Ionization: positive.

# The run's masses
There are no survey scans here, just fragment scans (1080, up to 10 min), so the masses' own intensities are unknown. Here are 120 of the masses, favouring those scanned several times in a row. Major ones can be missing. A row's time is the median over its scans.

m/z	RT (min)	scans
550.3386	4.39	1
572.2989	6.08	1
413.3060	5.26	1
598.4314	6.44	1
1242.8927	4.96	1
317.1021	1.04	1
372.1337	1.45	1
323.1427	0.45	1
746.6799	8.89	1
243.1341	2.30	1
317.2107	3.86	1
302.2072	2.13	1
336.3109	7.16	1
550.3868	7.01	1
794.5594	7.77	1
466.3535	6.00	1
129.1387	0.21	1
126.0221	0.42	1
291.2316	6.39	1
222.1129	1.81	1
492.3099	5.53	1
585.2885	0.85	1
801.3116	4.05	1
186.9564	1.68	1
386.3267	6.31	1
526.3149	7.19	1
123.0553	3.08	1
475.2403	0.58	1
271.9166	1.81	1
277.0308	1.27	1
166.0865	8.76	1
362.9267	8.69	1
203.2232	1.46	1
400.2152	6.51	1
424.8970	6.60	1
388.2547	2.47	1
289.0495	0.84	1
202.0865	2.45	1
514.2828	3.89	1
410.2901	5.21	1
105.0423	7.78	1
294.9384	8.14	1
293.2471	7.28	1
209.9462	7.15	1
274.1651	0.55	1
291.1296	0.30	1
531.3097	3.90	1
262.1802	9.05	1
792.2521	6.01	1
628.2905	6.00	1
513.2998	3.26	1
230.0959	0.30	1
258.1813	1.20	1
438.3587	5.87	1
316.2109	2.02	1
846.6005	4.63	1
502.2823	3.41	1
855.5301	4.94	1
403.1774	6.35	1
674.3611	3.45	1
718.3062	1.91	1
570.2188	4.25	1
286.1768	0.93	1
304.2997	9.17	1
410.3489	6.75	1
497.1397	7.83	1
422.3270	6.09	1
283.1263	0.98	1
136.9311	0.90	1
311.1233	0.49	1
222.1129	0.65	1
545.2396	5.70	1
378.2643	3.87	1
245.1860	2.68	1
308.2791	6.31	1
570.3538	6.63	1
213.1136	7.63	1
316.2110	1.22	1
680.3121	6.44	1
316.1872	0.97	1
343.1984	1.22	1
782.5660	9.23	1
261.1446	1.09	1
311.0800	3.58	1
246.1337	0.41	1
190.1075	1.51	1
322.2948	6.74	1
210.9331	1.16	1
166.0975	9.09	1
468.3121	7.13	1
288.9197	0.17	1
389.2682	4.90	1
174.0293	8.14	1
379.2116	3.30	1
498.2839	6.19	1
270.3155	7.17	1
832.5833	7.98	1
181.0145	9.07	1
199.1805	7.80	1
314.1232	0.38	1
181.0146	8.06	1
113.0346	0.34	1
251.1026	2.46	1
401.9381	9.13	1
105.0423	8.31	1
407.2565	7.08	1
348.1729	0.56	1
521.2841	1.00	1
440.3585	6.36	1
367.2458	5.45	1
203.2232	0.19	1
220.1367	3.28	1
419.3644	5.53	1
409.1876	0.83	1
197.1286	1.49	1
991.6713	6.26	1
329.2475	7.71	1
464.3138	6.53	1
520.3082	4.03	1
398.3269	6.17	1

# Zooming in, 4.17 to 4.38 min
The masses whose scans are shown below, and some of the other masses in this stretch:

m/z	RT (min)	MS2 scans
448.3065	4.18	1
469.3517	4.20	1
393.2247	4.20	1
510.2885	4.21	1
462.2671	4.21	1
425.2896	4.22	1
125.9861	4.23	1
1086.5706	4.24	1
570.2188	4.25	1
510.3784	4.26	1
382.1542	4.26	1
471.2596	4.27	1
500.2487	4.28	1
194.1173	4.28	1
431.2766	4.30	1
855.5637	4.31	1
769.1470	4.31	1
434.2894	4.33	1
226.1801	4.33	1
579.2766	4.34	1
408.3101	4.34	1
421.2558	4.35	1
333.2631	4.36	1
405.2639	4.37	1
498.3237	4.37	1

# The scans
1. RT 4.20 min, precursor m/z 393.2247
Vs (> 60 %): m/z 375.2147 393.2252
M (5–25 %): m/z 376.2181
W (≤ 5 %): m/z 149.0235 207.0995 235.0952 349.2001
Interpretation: [M+Na]+ of C20H34O6; best candidate, uncertain: 6-keto-PGF1a, CCCCCC(O)C=CC1C(O)CC(O)C1CC(=O)CCCCC(=O)O. Estimated probability 0.65. Class: Fatty Acyls.
Ranked candidates for C20H34O6 [M+Na]+: 6-keto-PGF1a, CCCCCC(O)C=CC1C(O)CC(O)C1CC(=O)CCCCC(=O)O (65%); TXB2, CCCCCC(O)C=CC1OC(O)CC(O)C1CC=CCCCC(=O)O (12%); 19R-Hydroxy-PGE1, CC(O)CCCC(O)C=CC1C(O)CC(=O)C1CCCCCCC(=O)O (6%); other (17%)

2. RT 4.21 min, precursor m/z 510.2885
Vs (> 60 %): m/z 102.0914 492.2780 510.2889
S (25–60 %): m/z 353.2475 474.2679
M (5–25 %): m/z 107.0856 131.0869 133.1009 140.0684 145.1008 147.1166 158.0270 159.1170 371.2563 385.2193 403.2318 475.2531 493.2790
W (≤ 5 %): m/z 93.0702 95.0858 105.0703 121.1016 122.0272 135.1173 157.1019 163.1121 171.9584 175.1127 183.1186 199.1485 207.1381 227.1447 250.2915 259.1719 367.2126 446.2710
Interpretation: Ion formula probably C27H44NO6S+. This scan alone may not settle the call. Estimated probability 0.83.

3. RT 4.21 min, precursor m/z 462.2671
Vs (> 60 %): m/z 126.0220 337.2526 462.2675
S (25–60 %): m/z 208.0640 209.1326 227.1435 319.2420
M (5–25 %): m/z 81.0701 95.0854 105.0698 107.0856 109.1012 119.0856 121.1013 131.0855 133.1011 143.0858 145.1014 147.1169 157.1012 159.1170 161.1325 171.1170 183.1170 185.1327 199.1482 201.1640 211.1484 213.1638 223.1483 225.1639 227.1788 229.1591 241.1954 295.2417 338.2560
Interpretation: Ion formula probably C26H40NO4S+. Estimated probability 0.64.

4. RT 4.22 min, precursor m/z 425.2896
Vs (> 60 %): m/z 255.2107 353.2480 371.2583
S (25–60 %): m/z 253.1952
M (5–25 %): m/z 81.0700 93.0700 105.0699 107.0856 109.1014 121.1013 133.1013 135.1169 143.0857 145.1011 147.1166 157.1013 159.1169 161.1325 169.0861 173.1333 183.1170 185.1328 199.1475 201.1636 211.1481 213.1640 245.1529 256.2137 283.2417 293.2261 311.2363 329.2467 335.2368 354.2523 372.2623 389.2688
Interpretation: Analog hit: Varanic acid | CC(CCC(O)C(C)C(=O)O)C1CCC2C3C(O)CC4CC(O)CCC4(C)C3CC(O)C12C | [M+H]+ | delta -42.0470 | -C3H6. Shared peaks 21, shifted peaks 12. Ion C24H41O6+, neutral C24H40O6. Treat the relationship as a lead only.

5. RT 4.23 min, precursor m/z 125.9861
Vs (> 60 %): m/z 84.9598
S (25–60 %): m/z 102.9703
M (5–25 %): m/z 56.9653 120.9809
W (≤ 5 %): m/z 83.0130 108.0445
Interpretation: Reads as calcium adduct ion (CaC3H4NO2+). Estimated probability 0.65.

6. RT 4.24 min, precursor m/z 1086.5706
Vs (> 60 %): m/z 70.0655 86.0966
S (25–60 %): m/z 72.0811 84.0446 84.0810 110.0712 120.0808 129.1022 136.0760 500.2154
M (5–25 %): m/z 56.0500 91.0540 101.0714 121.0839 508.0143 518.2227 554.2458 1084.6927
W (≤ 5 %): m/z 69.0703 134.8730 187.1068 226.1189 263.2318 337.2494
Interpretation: Low-mass fragments fit 120.0808 C8H10N+, 86.0966 C5H12N+, 84.0810 C5H10N+, 72.0811 C4H10N+, 70.0655 C4H8N+.

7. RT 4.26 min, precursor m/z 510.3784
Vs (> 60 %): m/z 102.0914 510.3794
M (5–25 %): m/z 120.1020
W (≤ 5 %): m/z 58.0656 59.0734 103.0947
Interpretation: The ion is C29H52NO6+. Another ion of the same compound would help confirm this. Estimated probability 0.91.

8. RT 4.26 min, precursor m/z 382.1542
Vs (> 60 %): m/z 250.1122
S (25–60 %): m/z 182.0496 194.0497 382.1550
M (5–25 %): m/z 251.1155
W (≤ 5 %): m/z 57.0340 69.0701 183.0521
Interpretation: Likely CSc1nc(NCC=C(C)C)c2ncn(C3OC(CO)C(O)C3O)c2n1 (C16H23N5O4S, [M+H]+). Estimated probability 0.77. Class: Purine nucleosides.
Ranked candidates for C16H23N5O4S [M+H]+: CSc1nc(NCC=C(C)C)c2ncn(C3OC(CO)C(O)C3O)c2n1 (77%); other (23%)

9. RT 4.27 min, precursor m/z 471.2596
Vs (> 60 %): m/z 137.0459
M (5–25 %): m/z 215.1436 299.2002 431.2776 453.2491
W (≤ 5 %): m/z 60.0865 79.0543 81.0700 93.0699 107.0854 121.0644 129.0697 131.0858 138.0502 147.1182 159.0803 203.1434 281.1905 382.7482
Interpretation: Ion formula probably C25H35N4O5+. Estimated probability 0.73. Class: Fatty Acyls.

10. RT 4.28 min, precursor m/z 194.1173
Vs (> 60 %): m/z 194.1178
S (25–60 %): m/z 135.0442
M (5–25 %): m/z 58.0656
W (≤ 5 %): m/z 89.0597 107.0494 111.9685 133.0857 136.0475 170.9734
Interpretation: [M]+ of C11H16NO2; best candidate, uncertain: (4-carboxyphenyl)methyl-trimethylazanium, C[N+](C)(C)Cc1ccc(C(=O)O)cc1. Estimated probability 0.58.
Ranked candidates for C11H16NO2 [M]+: (4-carboxyphenyl)methyl-trimethylazanium, C[N+](C)(C)Cc1ccc(C(=O)O)cc1 (58%); (3-carboxyphenyl)methyl-trimethylazanium, C[N+](C)(C)Cc1cccc(C(=O)O)c1 (6%); other (36%)

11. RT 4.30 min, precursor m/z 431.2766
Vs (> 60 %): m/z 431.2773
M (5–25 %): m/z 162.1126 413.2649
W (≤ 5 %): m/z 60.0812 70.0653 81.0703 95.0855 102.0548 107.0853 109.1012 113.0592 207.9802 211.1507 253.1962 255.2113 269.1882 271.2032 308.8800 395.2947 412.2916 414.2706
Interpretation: Ion formula probably C24H40NaO5+.

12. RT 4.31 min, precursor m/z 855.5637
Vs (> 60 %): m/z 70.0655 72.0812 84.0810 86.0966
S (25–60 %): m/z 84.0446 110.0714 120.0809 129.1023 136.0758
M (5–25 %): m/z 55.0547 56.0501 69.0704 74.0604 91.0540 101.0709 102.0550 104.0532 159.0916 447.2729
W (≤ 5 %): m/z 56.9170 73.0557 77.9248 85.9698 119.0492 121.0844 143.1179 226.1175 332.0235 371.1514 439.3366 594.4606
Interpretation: Low-mass fragments fit 129.1023 C6H13N2O+, 86.0966 C5H12N+, 84.0810 C5H10N+, 72.0812 C4H10N+, 70.0655 C4H8N+.

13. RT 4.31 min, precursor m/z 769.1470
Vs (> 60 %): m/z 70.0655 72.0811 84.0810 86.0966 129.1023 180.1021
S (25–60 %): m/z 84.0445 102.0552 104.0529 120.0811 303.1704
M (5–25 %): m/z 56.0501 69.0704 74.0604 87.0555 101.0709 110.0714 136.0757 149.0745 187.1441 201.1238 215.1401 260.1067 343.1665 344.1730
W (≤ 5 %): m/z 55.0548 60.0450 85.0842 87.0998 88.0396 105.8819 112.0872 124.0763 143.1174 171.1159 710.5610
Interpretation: Low-mass fragments fit 129.1023 C6H13N2O+, 86.0966 C5H12N+, 84.0810 C5H10N+, 72.0811 C4H10N+, 70.0655 C4H8N+.

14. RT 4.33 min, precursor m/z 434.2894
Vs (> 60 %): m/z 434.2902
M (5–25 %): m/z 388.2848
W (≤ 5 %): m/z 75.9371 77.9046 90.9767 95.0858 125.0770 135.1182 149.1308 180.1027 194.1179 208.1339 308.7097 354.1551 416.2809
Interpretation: Ion formula probably C25H40NO5+. Estimated probability 0.80.

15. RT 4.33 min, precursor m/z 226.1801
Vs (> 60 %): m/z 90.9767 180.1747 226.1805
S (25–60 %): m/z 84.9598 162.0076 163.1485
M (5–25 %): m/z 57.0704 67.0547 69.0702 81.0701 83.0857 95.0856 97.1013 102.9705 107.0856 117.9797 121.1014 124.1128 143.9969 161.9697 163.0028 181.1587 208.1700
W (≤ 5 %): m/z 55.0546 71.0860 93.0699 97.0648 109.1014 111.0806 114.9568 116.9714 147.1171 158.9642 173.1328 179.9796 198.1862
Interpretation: Ion formula probably C13H24NO2+. Estimated probability 0.88.

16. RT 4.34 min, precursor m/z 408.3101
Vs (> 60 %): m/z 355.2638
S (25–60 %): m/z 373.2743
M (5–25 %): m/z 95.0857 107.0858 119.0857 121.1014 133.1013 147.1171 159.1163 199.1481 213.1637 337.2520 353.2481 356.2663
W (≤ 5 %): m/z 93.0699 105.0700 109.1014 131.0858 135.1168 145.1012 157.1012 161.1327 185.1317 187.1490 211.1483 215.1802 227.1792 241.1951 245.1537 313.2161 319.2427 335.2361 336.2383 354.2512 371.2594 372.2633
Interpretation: Tentatively 7alpha-hydroxy-3-oxo-5beta-cholan-24-oate, CC(CCC(=O)O)C1CCC2C3C(O)CC4CC(=O)CCC4(C)C3CCC12C or a related isomer (C24H38O4, [M+NH4]+). Estimated probability 0.68. Class: Steroids and steroid derivatives.

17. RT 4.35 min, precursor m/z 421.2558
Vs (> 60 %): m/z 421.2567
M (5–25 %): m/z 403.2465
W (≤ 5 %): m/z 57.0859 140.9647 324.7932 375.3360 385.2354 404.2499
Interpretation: Ion formula probably C22H38NaO6+. Estimated probability 0.75.

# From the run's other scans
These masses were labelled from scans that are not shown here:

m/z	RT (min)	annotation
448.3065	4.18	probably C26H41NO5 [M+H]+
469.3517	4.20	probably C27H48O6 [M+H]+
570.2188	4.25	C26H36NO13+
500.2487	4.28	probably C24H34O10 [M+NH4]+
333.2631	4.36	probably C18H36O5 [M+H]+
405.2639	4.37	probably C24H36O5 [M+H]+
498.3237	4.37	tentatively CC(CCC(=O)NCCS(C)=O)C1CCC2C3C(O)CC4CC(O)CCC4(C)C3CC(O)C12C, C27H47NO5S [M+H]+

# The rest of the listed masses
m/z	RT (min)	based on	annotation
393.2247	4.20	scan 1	tentatively 6-keto-PGF1a, C20H34O6 [M+Na]+
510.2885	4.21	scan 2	tentatively C27H44NO6S+
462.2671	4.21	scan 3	tentatively C26H40NO4S+
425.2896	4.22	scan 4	probably C24H40O6 [M+H]+
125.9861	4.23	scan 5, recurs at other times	probably a calcium adduct ion (perhaps background, or a peak's tail)
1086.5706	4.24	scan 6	not assigned
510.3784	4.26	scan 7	probably C29H52NO6+
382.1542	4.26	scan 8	likely CSc1nc(NCC=C(C)C)c2ncn(C3OC(CO)C(O)C3O)c2n1, C16H23N5O4S [M+H]+
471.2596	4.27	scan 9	tentatively C25H35N4O5+
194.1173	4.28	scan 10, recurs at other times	tentatively (4-carboxyphenyl)methyl-trimethylazanium, C11H16NO2 [M]+, usually a lab contaminant (perhaps background, or a peak's tail)
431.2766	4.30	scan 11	tentatively C24H40NaO5+
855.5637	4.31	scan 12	not assigned
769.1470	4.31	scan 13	not assigned
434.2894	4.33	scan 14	tentatively C25H40NO5+
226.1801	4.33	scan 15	tentatively C13H24NO2+
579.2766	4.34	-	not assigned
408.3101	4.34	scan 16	tentatively 7alpha-hydroxy-3-oxo-5beta-cholan-24-oate or an isomer, C24H38O4 [M+NH4]+
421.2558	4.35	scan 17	tentatively C22H38NaO6+